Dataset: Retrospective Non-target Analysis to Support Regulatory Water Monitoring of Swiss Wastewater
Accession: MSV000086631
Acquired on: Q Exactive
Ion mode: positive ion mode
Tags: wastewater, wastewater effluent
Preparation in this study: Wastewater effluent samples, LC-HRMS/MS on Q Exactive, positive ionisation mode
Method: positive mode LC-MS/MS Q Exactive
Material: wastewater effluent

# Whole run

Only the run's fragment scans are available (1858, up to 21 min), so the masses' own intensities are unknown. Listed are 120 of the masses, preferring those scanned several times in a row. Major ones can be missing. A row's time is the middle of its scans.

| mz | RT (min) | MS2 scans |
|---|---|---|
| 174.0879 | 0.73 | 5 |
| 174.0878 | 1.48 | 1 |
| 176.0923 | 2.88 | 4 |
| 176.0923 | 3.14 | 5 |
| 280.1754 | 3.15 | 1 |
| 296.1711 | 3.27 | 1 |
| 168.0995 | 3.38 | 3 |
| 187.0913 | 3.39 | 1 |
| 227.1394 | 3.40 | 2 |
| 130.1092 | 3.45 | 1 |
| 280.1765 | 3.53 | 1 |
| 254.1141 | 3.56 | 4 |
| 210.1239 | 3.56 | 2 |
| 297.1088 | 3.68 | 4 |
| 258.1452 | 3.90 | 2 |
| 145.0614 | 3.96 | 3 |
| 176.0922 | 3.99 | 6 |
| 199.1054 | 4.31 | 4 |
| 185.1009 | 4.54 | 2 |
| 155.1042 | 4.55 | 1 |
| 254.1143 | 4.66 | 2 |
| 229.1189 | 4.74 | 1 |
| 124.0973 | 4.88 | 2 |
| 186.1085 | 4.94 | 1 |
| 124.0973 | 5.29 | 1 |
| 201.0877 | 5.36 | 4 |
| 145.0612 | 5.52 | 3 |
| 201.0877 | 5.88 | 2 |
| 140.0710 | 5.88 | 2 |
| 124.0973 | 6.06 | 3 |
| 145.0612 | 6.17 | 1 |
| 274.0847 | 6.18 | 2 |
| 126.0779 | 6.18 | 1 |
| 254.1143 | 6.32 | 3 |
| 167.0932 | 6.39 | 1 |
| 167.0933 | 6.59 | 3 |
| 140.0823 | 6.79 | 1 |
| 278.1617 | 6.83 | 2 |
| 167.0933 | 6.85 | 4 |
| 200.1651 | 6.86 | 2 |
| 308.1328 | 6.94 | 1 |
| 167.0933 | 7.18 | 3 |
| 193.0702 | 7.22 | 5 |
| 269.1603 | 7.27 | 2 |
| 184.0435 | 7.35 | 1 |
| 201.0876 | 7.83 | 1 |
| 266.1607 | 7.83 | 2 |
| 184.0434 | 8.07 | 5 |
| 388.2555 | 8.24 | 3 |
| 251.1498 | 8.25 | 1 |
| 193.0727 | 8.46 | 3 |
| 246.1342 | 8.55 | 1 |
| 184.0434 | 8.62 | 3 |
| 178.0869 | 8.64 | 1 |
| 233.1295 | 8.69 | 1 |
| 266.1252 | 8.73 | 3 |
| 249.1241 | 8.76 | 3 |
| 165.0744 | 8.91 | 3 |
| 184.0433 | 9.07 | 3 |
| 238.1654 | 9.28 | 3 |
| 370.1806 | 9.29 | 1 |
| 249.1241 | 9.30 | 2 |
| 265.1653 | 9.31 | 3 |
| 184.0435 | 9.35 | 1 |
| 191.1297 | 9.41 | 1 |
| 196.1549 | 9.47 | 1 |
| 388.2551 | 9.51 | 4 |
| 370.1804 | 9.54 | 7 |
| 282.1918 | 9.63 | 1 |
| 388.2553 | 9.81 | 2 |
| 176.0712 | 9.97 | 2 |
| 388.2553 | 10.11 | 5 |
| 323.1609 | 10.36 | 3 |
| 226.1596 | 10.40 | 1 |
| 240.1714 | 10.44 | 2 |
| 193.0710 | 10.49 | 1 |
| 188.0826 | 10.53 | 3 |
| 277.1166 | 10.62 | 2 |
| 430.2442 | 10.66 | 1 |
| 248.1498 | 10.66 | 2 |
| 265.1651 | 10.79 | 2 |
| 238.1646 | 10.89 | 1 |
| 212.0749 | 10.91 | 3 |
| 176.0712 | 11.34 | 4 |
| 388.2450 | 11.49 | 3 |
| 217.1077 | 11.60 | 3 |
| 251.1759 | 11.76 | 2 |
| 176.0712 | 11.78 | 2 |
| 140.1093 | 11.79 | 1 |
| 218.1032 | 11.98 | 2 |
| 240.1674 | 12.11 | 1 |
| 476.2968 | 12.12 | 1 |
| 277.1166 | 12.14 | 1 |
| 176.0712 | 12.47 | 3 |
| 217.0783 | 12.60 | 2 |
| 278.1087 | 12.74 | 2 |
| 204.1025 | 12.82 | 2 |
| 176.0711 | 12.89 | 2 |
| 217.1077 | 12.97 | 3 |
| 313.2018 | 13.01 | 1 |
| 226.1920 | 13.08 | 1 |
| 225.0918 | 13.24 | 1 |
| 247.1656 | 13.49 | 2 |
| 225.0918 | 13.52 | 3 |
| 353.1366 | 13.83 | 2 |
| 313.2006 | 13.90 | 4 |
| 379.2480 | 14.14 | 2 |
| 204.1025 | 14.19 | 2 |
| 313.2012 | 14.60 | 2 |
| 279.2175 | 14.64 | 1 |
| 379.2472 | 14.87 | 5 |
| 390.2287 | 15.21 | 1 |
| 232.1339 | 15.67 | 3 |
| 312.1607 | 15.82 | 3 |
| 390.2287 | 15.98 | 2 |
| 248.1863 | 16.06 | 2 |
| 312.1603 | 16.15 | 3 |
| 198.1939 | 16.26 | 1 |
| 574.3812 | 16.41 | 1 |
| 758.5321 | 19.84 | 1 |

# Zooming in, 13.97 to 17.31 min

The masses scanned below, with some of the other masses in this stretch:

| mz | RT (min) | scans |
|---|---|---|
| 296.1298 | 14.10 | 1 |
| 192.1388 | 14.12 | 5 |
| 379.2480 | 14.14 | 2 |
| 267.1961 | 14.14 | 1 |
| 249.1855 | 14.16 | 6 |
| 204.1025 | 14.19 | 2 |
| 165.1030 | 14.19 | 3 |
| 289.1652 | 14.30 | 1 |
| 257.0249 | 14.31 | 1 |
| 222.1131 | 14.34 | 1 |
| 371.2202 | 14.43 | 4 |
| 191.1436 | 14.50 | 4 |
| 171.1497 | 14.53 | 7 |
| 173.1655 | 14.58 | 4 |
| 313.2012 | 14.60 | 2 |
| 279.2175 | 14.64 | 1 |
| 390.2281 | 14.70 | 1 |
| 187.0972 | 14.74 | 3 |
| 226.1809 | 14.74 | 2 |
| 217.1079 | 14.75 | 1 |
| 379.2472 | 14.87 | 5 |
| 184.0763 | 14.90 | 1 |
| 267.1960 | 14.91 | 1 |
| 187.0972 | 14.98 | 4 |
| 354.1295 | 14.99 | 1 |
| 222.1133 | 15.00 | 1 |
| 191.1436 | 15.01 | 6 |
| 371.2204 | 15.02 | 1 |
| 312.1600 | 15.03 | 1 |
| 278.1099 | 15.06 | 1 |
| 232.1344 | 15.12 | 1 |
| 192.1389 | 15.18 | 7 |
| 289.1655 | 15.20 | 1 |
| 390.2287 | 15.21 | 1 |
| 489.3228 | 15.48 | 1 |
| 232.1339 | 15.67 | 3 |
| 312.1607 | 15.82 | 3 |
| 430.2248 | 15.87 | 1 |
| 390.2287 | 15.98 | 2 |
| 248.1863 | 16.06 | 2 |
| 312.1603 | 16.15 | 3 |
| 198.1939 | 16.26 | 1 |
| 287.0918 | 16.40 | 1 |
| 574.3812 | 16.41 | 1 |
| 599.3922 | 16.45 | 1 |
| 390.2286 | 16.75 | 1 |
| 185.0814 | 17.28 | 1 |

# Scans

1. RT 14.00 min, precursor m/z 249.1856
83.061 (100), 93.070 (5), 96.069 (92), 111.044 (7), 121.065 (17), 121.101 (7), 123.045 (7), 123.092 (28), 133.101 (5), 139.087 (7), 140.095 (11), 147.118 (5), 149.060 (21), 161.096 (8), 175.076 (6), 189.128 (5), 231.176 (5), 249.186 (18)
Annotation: The ion is C16H25O2+. This scan alone may not settle the call.

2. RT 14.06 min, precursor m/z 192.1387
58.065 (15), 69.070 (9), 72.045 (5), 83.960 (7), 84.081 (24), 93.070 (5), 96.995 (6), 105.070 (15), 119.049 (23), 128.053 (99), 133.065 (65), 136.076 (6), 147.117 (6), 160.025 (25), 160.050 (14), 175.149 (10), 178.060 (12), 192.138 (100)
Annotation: The ion is C12H18NO+.

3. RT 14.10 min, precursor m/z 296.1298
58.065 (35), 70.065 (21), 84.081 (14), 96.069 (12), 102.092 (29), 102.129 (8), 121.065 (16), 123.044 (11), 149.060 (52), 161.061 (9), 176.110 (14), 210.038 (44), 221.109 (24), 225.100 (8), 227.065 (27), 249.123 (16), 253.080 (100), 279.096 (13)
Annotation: Low-mass fragments fit 123.044 C7H7O2+, 121.065 C8H9O+, 84.081 C5H10N+, 70.065 C4H8N+, 58.065 C3H8N+. No formula scored well. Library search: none.

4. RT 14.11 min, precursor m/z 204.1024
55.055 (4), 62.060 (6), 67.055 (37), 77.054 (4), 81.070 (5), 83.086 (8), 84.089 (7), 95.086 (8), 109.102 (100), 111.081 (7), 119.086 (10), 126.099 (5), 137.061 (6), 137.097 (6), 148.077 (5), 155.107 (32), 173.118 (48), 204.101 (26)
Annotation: Tentative composition C12H14NO2+.

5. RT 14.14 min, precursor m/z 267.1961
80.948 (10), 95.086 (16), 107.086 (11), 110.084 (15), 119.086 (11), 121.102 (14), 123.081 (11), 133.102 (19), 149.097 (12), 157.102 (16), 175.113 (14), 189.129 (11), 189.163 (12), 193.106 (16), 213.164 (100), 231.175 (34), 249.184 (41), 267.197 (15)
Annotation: C16H27O3+; most likely C16H26O3 as [M+H]+. No structure assigned.
Peak formulas, by exact mass: 95.086 C7H11+; 107.086 C8H11+; 119.086 C9H11+; 121.102 C9H13+; 123.081 C8H11O+; 133.102 C10H13+; 149.097 C10H13O+; 213.164 C16H21+ loss of 3 H2O; 231.175 C16H23O+ loss of 2 H2O; 267.197 precursor

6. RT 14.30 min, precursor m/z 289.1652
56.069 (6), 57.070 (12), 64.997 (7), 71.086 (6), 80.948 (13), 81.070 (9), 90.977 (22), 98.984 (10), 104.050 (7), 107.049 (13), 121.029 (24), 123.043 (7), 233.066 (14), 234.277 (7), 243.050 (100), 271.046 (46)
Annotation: Low-mass fragments fit 104.050 C7H6N+, 81.070 C6H9+, 71.086 C5H11+, 57.070 C4H9+. No formula scored well. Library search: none.

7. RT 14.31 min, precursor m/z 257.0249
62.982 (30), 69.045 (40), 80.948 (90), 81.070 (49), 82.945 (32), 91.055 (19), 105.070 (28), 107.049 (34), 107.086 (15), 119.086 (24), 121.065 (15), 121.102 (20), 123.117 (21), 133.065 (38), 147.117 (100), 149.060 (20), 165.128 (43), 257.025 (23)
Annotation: Low-mass fragments fit 105.070 C8H9+, 91.055 C7H7+, 69.045 C3H5N2+. No formula scored well. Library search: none.

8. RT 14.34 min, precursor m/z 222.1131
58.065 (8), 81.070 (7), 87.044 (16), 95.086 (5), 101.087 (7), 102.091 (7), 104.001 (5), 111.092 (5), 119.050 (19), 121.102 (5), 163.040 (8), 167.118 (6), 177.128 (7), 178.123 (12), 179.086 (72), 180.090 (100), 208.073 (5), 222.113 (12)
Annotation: Tentative composition C12H16NO3+.

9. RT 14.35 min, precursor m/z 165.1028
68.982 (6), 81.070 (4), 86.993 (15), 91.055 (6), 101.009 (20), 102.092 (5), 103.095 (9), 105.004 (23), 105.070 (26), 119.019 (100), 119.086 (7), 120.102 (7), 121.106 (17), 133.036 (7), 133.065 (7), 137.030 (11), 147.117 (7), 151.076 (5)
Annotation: Tentative composition C9H13N2O+. This spectrum alone may not be enough to confirm it.

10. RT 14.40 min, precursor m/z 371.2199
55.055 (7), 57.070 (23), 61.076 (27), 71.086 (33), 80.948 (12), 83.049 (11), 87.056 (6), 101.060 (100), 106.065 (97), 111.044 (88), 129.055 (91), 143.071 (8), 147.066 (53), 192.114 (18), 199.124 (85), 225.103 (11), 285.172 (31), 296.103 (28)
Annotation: C19H27N6O2+; most likely C19H26N6O2 as [M+H]+. No structure assigned. This scan alone may not settle the call.
Peak formulas, by exact mass: 55.055 C4H7+; 57.070 C4H9+; 61.076 C2H9N2+; 71.086 C5H11+; 83.049 C5H7O+; 87.056 C3H7N2O+; 101.060 C5H9O2+; 106.065 C7H8N+; 111.044 C6H7O2+; 192.114 C10H14N3O+; 199.124 C13H15N2+; 225.103 C14H13N2O+; 285.172 C16H21N4O+ loss of C3H6N2O
Ranked candidates for C19H26N6O2 [M+H]+: 43% CN(C)NC(=O)Nc1ccc(Cc2ccc(NC(=O)NN(C)C)cc2)cc1; 4% CN(C)NC(=O)Nc1ccccc1Cc1ccccc1NC(=O)NN(C)C; 53% not listed

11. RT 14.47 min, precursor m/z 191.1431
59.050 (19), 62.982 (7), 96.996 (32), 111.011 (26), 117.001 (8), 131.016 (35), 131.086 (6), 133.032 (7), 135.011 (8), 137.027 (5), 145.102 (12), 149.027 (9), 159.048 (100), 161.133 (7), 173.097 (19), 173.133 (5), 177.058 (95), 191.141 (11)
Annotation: Tentative composition C13H19O+. Some main peaks are unassigned, so the spectrum may be mixed.

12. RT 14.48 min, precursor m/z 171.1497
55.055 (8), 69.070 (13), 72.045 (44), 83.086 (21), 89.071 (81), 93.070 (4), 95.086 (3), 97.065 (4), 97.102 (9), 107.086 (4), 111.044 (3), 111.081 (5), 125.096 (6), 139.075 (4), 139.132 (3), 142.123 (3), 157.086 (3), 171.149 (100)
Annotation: [M+H]+ of C9H18N2O; best candidate, uncertain: 3-Cyclohexyl-1,1-dimethylurea, CN(C)C(=O)NC1CCCCC1.
Peak formulas, by exact mass: 55.055 C4H7+; 69.070 C5H9+; 72.045 C3H6NO+ loss of C6H13N; 83.086 C6H11+ loss of C3H8N2O; 89.071 C3H9N2O+ loss of C6H10; 93.070 C7H9+; 95.086 C7H11+ loss of C2H8N2O; 97.065 C6H9O+ loss of C3H10N2; 97.102 C7H13+ loss of C2H6N2O; 107.086 C8H11+; 111.081 C7H11O+ loss of C2H8N2; 125.096 C8H13O+ loss of CH6N2; 171.149 precursor
Ranked candidates for C9H18N2O [M+H]+: 59% 3-Cyclohexyl-1,1-dimethylurea, CN(C)C(=O)NC1CCCCC1; 41% not listed

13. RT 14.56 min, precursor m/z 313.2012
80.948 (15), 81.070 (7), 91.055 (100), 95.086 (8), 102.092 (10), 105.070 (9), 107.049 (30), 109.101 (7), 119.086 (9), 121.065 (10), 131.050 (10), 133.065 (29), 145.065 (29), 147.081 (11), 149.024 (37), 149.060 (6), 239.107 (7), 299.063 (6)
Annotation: Low-mass fragments fit 121.065 C8H9O+, 119.086 C9H11+, 109.101 C8H13+, 107.049 C7H7O+, 105.070 C8H9+, 102.092 C5H12NO+, 95.086 C7H11+, 91.055 C7H7+, 81.070 C6H9+. No formula scored well. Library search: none.

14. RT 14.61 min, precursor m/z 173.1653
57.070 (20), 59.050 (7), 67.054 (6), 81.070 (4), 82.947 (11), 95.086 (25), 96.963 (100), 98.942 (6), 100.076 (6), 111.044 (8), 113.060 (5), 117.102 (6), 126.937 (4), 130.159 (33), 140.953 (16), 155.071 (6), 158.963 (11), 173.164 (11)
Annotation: C9H21N2O+; most likely C9H20N2O as [M+H]+. No structure assigned.

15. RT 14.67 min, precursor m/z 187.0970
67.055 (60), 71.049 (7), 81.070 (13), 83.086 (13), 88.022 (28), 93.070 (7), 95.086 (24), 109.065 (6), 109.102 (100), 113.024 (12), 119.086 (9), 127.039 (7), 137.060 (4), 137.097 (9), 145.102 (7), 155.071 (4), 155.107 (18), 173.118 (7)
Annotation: C9H15O4+; most likely C9H14O4 as [M+H]+. No structure assigned.
Peak formulas, by exact mass: 67.055 C5H7+; 71.049 C4H7O+; 81.070 C6H9+; 83.086 C6H11+; 93.070 C7H9+ loss of C2H6O4; 95.086 C7H11+ loss of C2H4O4; 109.065 C7H9O+ loss of C2H6O3; 109.102 C8H13+ loss of CH2O4; 113.024 C5H5O3+ loss of C4H10O; 127.039 C6H7O3+ loss of C3H8O; 137.060 C8H9O2+; 155.071 C8H11O3+ loss of CH4O

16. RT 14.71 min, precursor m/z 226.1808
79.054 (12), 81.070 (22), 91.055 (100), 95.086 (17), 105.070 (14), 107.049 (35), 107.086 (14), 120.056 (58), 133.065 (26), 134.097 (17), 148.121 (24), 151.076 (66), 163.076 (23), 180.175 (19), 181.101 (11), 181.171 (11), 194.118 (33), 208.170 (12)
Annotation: C13H24NO2+; most likely C13H23NO2 as [M+H]+. No structure assigned.

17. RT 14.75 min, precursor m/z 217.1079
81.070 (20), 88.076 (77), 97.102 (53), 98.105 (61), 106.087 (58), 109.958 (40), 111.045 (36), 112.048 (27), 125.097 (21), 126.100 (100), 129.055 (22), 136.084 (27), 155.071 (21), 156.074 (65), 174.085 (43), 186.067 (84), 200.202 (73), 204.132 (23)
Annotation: Losses from the precursor: CH5N to 186.067. Low-mass fragments fit 129.055 C6H9O3+, 125.097 C8H13O+, 111.045 C6H7O2+, 106.087 C4H12NO2+, 97.102 C7H13+, 88.076 C4H10NO+, 81.070 C6H9+. No formula scored well. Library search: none.

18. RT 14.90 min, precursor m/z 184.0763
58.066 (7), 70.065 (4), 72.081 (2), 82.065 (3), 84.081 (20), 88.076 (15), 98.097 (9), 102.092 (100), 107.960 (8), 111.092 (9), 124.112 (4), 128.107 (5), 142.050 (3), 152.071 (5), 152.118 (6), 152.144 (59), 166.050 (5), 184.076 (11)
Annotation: Low-mass fragments fit 111.092 C6H11N2+, 88.076 C4H10NO+, 58.066 C3H8N+. No formula scored well. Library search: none.

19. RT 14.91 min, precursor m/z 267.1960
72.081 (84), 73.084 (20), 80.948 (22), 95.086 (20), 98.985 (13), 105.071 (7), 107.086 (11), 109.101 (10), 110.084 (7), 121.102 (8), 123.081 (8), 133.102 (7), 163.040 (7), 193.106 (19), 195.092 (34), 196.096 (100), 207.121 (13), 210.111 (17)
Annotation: The ion is C16H27O3+. This ion alone may not settle the call. Some main peaks are unassigned, so the spectrum may be mixed.

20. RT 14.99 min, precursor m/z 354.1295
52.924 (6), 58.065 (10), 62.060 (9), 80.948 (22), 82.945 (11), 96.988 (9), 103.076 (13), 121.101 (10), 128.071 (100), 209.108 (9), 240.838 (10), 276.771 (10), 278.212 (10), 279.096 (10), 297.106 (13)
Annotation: Low-mass fragments fit 128.071 C6H10NO2+, 103.076 C5H11O2+, 62.060 C2H8NO+, 58.065 C3H8N+. No formula scored well. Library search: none.

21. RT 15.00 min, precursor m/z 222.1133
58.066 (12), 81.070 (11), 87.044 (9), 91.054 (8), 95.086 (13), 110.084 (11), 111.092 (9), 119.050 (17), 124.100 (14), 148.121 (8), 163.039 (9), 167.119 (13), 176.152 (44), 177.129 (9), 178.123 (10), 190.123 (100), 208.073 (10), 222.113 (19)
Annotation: Tentative composition C12H16NO3+.

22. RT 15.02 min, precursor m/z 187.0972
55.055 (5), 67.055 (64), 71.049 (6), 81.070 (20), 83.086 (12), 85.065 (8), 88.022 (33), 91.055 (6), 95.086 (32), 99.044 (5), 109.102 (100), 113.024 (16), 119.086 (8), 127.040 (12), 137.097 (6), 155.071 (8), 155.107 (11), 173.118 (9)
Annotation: C9H15O4+; most likely C9H14O4 as [M+H]+. No structure assigned.
Peak formulas, by exact mass: 55.055 C4H7+; 67.055 C5H7+; 71.049 C4H7O+; 81.070 C6H9+; 83.086 C6H11+; 85.065 C5H9O+; 91.055 C7H7+; 95.086 C7H11+ loss of C2H4O4; 99.044 C5H7O2+ loss of C4H8O2; 109.102 C8H13+ loss of CH2O4; 113.024 C5H5O3+ loss of C4H10O; 127.040 C6H7O3+ loss of C3H8O; 155.071 C8H11O3+ loss of CH4O

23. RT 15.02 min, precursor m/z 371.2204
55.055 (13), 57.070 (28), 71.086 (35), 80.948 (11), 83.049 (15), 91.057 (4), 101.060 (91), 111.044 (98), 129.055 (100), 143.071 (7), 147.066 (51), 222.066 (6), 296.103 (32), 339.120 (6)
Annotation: Formula candidates: C16H36O7P+ 0.63; C21H32NaO4+ 0.13. If right, neutral C16H35O7P, [M+H]+. If C16H36O7P+: assigned ions: 147.066 C6H11O4+, 143.071 C7H11O3+, 129.055 C6H9O3+, 111.044 C6H7O2+, 101.060 C5H9O2+, 83.049 C5H7O+, 71.086 C5H11+, 57.070 C4H9+, 55.055 C4H7+. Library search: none.

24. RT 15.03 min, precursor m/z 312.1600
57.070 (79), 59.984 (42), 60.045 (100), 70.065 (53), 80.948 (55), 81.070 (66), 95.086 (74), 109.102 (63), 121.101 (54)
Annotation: Tentative composition C19H22NO3+. This scan alone may not settle the call.
Peak formulas, by exact mass: 57.070 C4H9+; 60.045 C2H6NO+; 70.065 C4H8N+; 81.070 C6H9+; 95.086 C7H11+; 109.102 C8H13+; 121.101 C9H13+

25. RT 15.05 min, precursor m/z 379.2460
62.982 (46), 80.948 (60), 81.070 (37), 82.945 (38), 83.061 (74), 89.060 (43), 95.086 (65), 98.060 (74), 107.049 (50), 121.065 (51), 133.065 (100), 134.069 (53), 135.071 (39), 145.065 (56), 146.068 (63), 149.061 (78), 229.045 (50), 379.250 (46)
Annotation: Low-mass fragments fit 121.065 C8H9O+, 107.049 C7H7O+, 98.060 C5H8NO+, 95.086 C7H11+, 89.060 C4H9O2+, 83.061 C4H7N2+, 81.070 C6H9+. No formula scored well. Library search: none.

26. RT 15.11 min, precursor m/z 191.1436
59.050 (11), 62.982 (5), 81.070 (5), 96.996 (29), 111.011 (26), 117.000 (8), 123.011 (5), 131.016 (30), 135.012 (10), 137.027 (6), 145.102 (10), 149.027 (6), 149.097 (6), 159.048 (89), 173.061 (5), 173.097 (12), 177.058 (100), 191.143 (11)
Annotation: Tentative composition C13H19O+. Some main peaks are unassigned, so the spectrum may be mixed.

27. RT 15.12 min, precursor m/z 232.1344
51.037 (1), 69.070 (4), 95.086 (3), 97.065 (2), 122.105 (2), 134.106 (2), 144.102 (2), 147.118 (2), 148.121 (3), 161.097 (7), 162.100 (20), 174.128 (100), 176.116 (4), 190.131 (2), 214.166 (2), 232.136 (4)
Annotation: Formula candidates: C14H18NO2+ 0.60. If right, neutral C14H17NO2, [M+H]+. If C14H18NO2+: fragments: 174.128 C12H16N+, 161.097 C11H13O+. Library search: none.

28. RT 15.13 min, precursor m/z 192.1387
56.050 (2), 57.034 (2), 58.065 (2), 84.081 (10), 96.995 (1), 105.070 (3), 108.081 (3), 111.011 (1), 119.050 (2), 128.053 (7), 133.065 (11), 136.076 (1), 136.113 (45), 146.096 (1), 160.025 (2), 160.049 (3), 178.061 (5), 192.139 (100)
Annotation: C12H18NO+; most likely C12H17NO as [M+H]+. No structure assigned. This scan alone may not settle the call.
Peak formulas, by exact mass: 56.050 C3H6N+; 57.034 C3H5O+; 58.065 C3H8N+; 84.081 C5H10N+; 105.070 C8H9+ loss of C4H9NO; 108.081 C7H10N+ loss of C5H8O; 119.050 C8H7O+ loss of C4H11N; 133.065 C9H9O+ loss of C3H9N; 136.113 C9H14N+ loss of C3H4O; 192.139 precursor

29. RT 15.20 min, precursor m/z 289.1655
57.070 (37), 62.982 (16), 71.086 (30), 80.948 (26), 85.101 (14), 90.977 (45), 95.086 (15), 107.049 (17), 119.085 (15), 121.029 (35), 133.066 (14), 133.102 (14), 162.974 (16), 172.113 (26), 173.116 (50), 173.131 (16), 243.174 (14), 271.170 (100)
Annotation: Low-mass fragments fit 172.113 C12H14N+, 95.086 C7H11+, 85.101 C6H13+, 71.086 C5H11+, 57.070 C4H9+. No formula scored well. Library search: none.

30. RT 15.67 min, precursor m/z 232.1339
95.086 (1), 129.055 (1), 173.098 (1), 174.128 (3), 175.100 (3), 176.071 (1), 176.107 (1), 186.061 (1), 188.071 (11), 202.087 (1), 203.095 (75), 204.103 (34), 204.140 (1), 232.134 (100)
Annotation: [M+H]+, C14H17NO2, c1(C)cc(=O)oc2cc(N(CC)CC)ccc12, 7-Diethylamino-4-methylcoumarin [level 2].
Peak formulas, by exact mass: 176.071 C10H10NO2+ loss of C4H8; 176.107 C11H14NO+ loss of C3H4O; 188.071 C11H10NO2+ loss of C3H8; 202.087 C12H12NO2+ loss of C2H6; 203.095 C12H13NO2+•; 204.103 C12H14NO2+ loss of C2H4; 232.134 precursor

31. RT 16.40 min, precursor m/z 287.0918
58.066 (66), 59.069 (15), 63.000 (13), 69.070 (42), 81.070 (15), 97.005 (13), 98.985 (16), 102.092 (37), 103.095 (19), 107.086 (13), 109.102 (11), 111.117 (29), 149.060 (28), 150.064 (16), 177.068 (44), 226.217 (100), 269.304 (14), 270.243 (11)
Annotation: Low-mass fragments fit 107.086 C8H11+, 102.092 C5H12NO+, 81.070 C6H9+, 69.070 C5H9+, 58.066 C3H8N+. No formula scored well. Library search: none.

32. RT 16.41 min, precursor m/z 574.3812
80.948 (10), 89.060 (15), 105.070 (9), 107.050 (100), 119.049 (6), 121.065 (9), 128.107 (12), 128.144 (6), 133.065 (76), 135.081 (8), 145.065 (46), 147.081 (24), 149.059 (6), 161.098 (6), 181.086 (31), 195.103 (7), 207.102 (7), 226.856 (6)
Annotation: Formula candidates: C26H56NO12+ 0.50. If C26H56NO12+: fragment formulas: 207.102 C12H15O3+, 195.103 C11H15O3+, 181.086 C10H13O3+, 149.059 C9H9O2+, 147.081 C10H11O+, 145.065 C10H9O+, 135.081 C9H11O+, 133.065 C9H9O+, 121.065 C8H9O+, 119.049 C8H7O+, 107.050 C7H7O+, 105.070 C8H9+, 89.060 C4H9O2+. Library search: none.

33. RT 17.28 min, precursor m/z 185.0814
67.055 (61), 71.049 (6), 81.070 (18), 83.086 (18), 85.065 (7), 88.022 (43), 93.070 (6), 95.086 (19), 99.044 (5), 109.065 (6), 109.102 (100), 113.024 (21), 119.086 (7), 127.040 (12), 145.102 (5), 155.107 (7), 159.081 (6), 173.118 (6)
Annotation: The ion is C9H13O4+.
Peak formulas, by exact mass: 67.055 C5H7+; 71.049 C4H7O+; 81.070 C6H9+; 83.086 C6H11+; 85.065 C5H9O+; 93.070 C7H9+ loss of C2H4O4; 95.086 C7H11+ loss of C2H2O4; 99.044 C5H7O2+ loss of C4H6O2; 109.065 C7H9O+ loss of C2H4O3; 113.024 C5H5O3+ loss of C4H8O; 127.040 C6H7O3+ loss of C3H6O

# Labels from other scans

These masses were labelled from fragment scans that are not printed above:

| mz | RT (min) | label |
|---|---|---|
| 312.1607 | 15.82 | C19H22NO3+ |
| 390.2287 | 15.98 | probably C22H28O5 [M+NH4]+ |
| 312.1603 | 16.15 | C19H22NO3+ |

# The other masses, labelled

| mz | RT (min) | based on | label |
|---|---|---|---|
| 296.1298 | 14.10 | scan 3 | no label |
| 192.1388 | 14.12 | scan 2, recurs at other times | probably C12H18NO+ (perhaps background, or a peak's tail) |
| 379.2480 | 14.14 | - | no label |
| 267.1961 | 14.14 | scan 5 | probably C16H26O3 [M+H]+ |
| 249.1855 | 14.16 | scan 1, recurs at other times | probably C16H25O2+ (perhaps background, or a peak's tail) |
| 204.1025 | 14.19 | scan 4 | tentatively C12H14NO2+ |
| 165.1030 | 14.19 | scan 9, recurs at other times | tentatively C9H13N2O+ (perhaps background, or a peak's tail) |
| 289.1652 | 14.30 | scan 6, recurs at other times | no label (perhaps background, or a peak's tail) |
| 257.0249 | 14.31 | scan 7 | no label |
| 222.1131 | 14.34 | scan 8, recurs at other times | tentatively C12H16NO3+ (perhaps background, or a peak's tail) |
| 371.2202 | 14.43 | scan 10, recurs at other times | probably C19H26N6O2 [M+H]+ (perhaps background, or a peak's tail) |
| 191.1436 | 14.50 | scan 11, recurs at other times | tentatively C13H19O+ (the spectrum may be mixed) (perhaps background, or a peak's tail) |
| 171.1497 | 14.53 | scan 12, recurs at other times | tentatively 3-Cyclohexyl-1,1-dimethylurea, C9H18N2O [M+H]+ (perhaps background, or a peak's tail) |
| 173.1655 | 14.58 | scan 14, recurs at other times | probably C9H20N2O [M+H]+ (perhaps background, or a peak's tail) |
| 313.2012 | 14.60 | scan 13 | no label |
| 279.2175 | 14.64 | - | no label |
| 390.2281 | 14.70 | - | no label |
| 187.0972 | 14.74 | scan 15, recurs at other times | probably C9H14O4 [M+H]+ (perhaps background, or a peak's tail) |
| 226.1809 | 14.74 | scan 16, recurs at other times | probably C13H23NO2 [M+H]+ (perhaps background, or a peak's tail) |
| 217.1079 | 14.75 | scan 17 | no label |
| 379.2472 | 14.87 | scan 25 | no label |
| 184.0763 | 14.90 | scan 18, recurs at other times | no label (perhaps background, or a peak's tail) |
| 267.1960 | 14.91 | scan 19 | probably C16H27O3+ (the spectrum may be mixed) |
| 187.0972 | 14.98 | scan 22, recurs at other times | probably C9H14O4 [M+H]+ (perhaps background, or a peak's tail) |
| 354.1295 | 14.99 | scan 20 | no label |
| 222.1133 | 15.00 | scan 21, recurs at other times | tentatively C12H16NO3+ (perhaps background, or a peak's tail) |
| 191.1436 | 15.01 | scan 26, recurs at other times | tentatively C13H19O+ (the spectrum may be mixed) (perhaps background, or a peak's tail) |
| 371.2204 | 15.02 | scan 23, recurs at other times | no label (perhaps background, or a peak's tail) |
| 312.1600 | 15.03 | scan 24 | tentatively C19H22NO3+ |
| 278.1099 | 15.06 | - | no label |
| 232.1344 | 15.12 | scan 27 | no label |
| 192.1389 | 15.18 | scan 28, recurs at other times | probably C12H17NO [M+H]+ (perhaps background, or a peak's tail) |
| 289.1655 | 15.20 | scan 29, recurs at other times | no label (perhaps background, or a peak's tail) |
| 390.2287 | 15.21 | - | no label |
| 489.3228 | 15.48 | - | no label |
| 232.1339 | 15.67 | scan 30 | putatively 7-Diethylamino-4-methylcoumarin, C14H17NO2 [M+H]+, usually a lab contaminant |
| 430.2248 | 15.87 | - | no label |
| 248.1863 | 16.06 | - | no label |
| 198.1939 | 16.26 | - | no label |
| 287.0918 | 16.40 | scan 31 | no label |
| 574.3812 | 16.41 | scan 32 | no label |
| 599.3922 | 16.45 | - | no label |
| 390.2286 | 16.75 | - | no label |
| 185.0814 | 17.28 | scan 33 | C9H13O4+ |